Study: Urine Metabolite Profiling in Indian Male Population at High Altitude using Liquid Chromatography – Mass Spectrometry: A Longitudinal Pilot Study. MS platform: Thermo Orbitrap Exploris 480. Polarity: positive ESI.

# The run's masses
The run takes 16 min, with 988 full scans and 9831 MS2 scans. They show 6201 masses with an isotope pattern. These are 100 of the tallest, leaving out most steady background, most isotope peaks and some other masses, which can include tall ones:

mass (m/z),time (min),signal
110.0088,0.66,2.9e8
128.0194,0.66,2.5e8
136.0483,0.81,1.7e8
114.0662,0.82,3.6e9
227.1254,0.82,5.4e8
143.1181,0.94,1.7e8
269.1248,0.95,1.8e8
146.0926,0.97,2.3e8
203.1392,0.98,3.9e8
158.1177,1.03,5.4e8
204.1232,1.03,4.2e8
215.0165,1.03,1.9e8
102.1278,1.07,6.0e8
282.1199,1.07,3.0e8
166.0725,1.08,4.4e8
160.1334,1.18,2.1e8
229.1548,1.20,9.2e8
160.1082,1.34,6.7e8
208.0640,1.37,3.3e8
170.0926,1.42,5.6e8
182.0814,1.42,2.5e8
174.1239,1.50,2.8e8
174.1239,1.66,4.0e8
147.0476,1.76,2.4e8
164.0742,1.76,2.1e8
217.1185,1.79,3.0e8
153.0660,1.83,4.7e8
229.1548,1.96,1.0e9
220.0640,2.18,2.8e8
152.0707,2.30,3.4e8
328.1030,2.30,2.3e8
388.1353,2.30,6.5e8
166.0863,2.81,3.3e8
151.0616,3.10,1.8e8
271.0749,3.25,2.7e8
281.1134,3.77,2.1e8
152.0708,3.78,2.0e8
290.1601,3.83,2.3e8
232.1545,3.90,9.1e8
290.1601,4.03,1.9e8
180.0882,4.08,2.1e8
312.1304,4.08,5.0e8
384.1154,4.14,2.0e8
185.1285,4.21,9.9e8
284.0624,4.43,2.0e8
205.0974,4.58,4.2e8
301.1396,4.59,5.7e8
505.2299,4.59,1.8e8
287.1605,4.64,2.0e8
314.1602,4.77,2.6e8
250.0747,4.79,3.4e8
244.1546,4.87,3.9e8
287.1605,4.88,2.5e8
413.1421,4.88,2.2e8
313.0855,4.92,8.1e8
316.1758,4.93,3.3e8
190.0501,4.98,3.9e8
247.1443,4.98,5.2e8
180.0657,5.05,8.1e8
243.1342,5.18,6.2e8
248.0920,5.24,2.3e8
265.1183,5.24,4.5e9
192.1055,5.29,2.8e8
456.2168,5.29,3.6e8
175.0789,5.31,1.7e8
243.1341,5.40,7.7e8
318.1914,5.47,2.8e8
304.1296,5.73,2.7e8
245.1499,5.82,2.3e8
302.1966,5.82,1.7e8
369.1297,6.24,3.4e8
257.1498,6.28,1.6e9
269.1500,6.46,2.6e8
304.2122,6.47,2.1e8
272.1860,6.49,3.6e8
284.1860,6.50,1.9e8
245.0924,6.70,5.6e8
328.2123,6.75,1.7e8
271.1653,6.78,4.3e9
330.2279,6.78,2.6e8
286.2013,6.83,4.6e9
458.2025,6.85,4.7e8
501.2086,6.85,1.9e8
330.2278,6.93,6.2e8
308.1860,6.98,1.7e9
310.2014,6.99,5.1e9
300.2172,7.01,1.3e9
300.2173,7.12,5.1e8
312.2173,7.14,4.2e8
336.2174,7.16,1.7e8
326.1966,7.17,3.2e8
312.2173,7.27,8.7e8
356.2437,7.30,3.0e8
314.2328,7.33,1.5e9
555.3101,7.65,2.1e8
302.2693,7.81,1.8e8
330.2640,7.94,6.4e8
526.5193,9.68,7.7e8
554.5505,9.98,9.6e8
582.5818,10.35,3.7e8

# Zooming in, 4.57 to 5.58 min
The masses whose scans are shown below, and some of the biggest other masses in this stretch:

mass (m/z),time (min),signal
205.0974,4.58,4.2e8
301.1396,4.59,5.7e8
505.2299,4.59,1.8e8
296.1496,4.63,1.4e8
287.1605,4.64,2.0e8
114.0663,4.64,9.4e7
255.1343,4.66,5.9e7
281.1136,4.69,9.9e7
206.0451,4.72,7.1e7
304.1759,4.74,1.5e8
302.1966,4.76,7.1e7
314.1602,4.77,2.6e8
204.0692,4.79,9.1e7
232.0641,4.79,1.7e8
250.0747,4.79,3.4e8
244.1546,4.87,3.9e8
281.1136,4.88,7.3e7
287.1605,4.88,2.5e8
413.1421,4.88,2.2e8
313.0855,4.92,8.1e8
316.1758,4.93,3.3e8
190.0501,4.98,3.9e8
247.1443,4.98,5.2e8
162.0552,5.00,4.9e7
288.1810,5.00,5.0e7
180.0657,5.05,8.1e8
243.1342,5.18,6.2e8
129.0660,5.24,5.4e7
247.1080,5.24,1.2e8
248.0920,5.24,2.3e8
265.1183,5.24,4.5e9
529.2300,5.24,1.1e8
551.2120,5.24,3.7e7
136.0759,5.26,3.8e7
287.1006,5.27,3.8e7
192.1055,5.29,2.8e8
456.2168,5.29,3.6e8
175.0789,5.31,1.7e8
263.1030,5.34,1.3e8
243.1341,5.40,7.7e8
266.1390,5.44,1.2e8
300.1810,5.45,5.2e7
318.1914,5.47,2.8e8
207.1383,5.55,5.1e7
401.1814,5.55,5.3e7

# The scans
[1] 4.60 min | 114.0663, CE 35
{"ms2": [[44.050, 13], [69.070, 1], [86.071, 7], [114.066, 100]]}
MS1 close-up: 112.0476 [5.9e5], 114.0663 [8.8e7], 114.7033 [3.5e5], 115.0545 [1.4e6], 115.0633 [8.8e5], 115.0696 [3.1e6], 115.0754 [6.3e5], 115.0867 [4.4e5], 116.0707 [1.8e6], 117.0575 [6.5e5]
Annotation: Likely formula C4H7N3O ([M+H]+, ion C4H8N3O+). (p = 0.91).
Candidates for C4H7N3O [M+H]+, with the chance of each:
35% Creatinine, CN1CC(=O)NC1=N
65% none of these

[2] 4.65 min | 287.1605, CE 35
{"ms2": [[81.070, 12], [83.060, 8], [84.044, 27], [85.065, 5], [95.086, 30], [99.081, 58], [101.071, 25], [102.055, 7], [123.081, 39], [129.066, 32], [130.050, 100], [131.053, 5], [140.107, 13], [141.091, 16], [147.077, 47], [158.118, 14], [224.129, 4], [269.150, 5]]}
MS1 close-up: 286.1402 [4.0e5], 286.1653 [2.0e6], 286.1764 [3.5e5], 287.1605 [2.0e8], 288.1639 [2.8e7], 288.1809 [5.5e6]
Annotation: Likely formula C13H22N2O5 ([M+H]+, ion C13H23N2O5+). (p = 0.82)

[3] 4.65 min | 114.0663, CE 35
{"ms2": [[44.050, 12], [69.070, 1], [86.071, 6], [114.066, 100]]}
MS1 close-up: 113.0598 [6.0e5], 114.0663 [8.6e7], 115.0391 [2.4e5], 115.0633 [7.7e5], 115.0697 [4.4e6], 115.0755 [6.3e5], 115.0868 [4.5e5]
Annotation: Likely formula C4H7N3O ([M+H]+, ion C4H8N3O+). (p = 0.78).
Candidates for C4H7N3O [M+H]+, with the chance of each:
30% Creatinine, CN1CC(=O)NC1=N
70% none of these

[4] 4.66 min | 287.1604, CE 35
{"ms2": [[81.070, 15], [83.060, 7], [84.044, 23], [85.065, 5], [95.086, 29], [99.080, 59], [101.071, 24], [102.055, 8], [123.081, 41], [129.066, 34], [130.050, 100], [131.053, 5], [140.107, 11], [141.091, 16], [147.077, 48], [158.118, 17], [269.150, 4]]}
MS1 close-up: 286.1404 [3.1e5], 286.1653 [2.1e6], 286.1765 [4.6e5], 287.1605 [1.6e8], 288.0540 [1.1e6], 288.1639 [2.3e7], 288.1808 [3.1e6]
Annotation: Likely formula C13H22N2O5 ([M+H]+, ion C13H23N2O5+). (p = 0.82)

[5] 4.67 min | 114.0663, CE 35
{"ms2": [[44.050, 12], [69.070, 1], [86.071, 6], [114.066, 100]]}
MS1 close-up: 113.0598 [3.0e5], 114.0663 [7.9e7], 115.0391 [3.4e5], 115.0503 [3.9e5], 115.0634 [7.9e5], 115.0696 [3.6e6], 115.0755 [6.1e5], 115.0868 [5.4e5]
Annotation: Likely formula C4H7N3O ([M+H]+, ion C4H8N3O+). (p = 0.85).
Candidates for C4H7N3O [M+H]+, with the chance of each:
30% Creatinine, CN1CC(=O)NC1=N
70% none of these

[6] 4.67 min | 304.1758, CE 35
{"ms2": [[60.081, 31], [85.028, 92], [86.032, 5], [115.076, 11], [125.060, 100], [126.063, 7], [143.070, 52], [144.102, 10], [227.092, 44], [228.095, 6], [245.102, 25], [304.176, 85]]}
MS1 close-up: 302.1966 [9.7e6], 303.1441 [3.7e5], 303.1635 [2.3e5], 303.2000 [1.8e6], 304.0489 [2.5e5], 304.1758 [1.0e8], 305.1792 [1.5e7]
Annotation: Level 3: CAR 7:1;O2 | C14H25NO6 | [M+H]+. Only the carbons, unsaturation and extra oxygens of the chain are known.

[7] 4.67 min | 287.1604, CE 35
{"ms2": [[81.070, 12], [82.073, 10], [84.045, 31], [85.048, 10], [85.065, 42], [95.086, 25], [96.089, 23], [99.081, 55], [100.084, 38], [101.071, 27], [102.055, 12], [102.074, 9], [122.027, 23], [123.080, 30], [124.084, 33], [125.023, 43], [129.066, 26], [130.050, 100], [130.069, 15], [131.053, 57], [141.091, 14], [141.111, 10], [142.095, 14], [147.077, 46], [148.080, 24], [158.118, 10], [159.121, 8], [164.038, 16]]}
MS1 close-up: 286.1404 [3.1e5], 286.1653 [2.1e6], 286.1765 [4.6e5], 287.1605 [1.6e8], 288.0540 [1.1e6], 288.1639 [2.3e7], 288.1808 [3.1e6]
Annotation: Likely formula C13H22N2O5 ([M+H]+, ion C13H23N2O5+). (p = 0.81) Likely class: Carboxylic acids and derivatives.

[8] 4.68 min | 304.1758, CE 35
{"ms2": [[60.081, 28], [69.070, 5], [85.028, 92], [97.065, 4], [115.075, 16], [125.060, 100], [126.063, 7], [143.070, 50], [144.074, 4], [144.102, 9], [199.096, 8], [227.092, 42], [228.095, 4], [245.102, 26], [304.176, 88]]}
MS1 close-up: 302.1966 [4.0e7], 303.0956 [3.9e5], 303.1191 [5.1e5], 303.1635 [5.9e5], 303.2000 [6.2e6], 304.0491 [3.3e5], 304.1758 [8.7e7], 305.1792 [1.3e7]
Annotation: Fragments are those of a acylcarnitine. Mass fits CAR 7:1;O2, C14H25NO6, as [M+H]+.

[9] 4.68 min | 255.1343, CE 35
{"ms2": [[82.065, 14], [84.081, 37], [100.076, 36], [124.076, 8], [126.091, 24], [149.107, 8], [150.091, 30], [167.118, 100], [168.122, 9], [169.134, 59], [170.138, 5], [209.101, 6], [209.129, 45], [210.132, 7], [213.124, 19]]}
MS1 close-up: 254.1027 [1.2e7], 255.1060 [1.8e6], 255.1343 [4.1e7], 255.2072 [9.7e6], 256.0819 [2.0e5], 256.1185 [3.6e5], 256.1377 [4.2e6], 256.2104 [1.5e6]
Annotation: Likely formula C12H18N2O4 ([M+H]+, ion C12H19N2O4+). (p = 0.87).
Candidates for C12H18N2O4 [M+H]+, with the chance of each:
31% 2-acetamido-6-(5-oxo-2H-pyrrol-1-yl)hexanoic acid, CC(=O)NC(CCCCN1CC=CC1=O)C(=O)O
3% CC#CC(=O)NCCCCC(NC(C)=O)C(=O)O (in silico)
66% none of these

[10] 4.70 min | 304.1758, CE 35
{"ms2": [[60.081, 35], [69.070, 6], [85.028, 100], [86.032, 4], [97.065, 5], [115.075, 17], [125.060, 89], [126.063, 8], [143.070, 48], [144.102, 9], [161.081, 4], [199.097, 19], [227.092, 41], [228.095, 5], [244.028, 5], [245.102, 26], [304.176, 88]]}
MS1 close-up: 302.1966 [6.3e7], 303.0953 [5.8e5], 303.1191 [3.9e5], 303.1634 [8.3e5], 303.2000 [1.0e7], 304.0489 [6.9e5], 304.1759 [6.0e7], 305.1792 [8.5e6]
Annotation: [M+H]+ of CAR 7:1;O2, C14H25NO6 (rule-based lipid annotation).

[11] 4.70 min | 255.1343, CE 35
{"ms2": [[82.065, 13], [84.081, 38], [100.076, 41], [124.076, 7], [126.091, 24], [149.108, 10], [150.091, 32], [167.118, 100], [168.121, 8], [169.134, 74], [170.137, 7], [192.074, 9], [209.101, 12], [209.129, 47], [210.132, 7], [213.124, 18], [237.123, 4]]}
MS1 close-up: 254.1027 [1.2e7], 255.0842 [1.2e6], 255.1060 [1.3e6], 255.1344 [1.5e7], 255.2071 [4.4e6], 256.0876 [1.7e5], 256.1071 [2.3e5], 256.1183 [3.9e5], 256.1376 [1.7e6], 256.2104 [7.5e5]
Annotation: Likely formula C12H18N2O4 ([M+H]+, ion C12H19N2O4+). (p = 0.86).
Candidates for C12H18N2O4 [M+H]+, with the chance of each:
31% 2-acetamido-6-(5-oxo-2H-pyrrol-1-yl)hexanoic acid, CC(=O)NC(CCCCN1CC=CC1=O)C(=O)O
3% CC#CC(=O)NCCCCC(NC(C)=O)C(=O)O (in silico)
66% none of these

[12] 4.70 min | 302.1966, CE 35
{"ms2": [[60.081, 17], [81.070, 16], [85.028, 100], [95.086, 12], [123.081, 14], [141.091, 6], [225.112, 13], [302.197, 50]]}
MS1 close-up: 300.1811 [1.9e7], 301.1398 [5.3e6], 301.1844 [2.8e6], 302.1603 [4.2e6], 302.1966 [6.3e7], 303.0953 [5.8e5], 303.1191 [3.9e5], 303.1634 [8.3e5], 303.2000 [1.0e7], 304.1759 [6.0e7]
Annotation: acylcarnitine; CAR 8:1;O; C15H27NO5; [M+H]+. The places of the oxygens and of any double bond are not determined.

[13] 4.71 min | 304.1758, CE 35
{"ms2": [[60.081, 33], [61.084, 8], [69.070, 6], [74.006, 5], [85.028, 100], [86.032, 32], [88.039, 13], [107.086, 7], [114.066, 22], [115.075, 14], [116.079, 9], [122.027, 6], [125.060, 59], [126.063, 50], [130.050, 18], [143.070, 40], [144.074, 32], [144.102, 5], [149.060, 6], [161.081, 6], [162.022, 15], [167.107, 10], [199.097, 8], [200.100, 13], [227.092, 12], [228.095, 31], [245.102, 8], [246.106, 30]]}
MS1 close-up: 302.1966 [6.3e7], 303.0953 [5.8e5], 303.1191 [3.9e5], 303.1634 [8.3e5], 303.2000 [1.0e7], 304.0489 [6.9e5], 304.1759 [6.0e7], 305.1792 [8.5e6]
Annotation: [M+H]+ of CAR 7:1;O2, C14H25NO6 (rule-based lipid annotation). Only the carbons, unsaturation and extra oxygens of the chain are known.

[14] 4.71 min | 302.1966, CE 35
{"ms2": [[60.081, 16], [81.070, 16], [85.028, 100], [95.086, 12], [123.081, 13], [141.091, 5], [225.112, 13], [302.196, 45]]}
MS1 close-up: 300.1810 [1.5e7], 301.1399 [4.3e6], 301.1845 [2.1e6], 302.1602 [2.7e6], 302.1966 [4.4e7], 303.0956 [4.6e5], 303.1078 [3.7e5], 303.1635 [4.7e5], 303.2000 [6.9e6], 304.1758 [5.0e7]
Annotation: Lipid: CAR 8:1;O (C15H27NO5, [M+H]+). Only the carbons, unsaturation and extra oxygens of the chain are known.

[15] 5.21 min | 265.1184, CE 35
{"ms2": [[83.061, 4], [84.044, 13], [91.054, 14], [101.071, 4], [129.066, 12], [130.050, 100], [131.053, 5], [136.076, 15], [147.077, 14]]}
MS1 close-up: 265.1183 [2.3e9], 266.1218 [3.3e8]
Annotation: Phenylacetylglutamine, C13H16N2O4, [M+H]+, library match (level 2). SMILES NC(=O)CCC(NC(=O)Cc1ccccc1)C(=O)O

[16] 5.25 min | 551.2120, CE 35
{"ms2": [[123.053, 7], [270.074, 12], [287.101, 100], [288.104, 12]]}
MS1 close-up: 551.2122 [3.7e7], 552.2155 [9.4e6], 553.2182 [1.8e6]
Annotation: Appears at about the same time as scan 15, and the two masses fit one molecule, C13H16N2O4, as [M+H]+ there and [2M+Na]+ here. So this ion is probably C26H32N4NaO8+.

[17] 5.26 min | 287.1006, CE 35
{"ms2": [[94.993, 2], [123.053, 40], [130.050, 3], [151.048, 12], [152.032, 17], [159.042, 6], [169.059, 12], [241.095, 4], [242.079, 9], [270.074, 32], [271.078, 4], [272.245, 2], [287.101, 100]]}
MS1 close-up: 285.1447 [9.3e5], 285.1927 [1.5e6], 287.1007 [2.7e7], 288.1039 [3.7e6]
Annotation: Elutes with scan 15, and together they fit one molecule, C13H16N2O4, as [M+H]+ there and [M+Na]+ here. [M+Na]+, C13H16N2O4, NC(=O)CCC(NC(=O)Cc1ccccc1)C(=O)O, Phenylacetylglutamine [level 2] No standard was run, so an isomer is possible.

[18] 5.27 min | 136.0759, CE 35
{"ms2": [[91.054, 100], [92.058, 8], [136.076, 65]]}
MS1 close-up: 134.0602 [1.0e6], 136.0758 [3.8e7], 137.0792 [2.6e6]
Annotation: Elutes with scan 15, whose fragments include this mass, so it may be a piece formed before the scan. Without that clue: Composition C8H10NO+; not identified further. (p = 1.00)

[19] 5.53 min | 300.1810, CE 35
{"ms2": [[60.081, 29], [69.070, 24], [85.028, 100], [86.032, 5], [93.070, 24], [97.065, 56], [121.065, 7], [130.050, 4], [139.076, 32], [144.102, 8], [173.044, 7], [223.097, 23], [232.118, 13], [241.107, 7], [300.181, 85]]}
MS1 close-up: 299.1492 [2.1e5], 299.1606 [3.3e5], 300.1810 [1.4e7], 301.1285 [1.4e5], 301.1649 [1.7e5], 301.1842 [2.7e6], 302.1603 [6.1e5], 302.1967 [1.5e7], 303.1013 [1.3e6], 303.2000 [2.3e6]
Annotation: CAR 8:2;O, C15H25NO5, [M+H]+; acylcarnitine by its class-specific fragments.

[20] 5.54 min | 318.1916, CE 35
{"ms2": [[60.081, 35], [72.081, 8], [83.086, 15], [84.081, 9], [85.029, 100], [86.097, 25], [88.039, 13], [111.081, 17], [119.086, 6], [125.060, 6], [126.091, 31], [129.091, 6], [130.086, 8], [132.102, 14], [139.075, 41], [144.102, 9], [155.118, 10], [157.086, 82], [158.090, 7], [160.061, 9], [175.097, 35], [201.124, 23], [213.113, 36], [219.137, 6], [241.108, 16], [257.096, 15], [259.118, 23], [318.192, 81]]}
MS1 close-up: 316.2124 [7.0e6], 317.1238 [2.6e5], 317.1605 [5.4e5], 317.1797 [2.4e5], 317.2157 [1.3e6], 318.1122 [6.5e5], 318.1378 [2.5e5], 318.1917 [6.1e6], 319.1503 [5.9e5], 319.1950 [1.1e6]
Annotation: Level 3: CAR 8:1;O2 | C15H27NO6 | [M+H]+. Only the carbons, unsaturation and extra oxygens of the chain are known.

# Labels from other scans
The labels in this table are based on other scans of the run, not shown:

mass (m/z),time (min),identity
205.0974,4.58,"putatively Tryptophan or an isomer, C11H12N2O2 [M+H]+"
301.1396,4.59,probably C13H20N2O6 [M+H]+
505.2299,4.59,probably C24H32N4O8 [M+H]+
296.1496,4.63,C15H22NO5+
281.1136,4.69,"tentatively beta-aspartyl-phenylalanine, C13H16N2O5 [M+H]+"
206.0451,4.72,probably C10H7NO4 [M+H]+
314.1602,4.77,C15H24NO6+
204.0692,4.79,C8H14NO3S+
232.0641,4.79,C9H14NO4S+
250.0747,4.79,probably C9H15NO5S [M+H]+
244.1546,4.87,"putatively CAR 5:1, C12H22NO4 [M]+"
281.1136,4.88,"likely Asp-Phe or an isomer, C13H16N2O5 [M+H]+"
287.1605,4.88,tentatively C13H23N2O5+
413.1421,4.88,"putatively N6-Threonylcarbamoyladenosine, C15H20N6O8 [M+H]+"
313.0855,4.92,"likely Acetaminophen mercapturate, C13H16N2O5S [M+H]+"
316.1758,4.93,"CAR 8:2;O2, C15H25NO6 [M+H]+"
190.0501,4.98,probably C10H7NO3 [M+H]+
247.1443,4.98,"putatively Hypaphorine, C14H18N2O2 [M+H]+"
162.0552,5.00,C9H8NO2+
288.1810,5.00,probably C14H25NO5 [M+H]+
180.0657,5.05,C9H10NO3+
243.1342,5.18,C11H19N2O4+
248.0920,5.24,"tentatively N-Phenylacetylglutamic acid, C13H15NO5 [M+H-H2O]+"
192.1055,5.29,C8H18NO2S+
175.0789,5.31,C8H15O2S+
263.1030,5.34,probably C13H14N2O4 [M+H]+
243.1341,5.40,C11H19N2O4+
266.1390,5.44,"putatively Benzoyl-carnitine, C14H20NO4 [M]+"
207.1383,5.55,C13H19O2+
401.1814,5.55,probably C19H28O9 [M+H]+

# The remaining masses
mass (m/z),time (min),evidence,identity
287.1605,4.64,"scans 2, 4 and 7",probably C13H22N2O5 [M+H]+
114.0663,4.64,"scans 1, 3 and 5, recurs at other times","probably C4H7N3O [M+H]+ (perhaps background, or a peak's tail)"
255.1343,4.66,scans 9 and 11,probably C12H18N2O4 [M+H]+
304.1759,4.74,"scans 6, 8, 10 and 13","CAR 7:1;O2, C14H25NO6 [M+H]+"
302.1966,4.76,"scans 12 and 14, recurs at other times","CAR 8:1;O, C15H27NO5 [M+H]+ (perhaps background, or a peak's tail)"
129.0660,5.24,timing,probably an in-source fragment of the molecule that gives 265.1183 (putatively Phenylacetylglutamine)
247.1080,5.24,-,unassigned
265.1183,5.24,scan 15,"putatively Phenylacetylglutamine, C13H16N2O4 [M+H]+"
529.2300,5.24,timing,probably [2M+H]+ of the molecule that gives 265.1183 (putatively Phenylacetylglutamine)
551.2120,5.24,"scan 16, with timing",probably [2M+Na]+ of the molecule that gives 265.1183 (putatively Phenylacetylglutamine)
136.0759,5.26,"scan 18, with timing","C8H10NO+, probably an in-source fragment of the molecule that gives 265.1183 (putatively Phenylacetylglutamine)"
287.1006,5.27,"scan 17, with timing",probably [M+Na]+ of the molecule that gives 265.1183 (putatively Phenylacetylglutamine)
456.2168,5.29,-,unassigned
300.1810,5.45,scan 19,"CAR 8:2;O, C15H25NO5 [M+H]+"
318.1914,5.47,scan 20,"CAR 8:1;O2, C15H27NO6 [M+H]+"

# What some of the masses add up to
- At 5.24 min, 6 masses probably come from one molecule, putatively Phenylacetylglutamine (C13H16N2O4): 265.1183 [M+H]+, 287.1006 [M+Na]+, 529.2300 [2M+H]+, 551.2120 [2M+Na]+, 129.0660 fragment and 136.0759 fragment.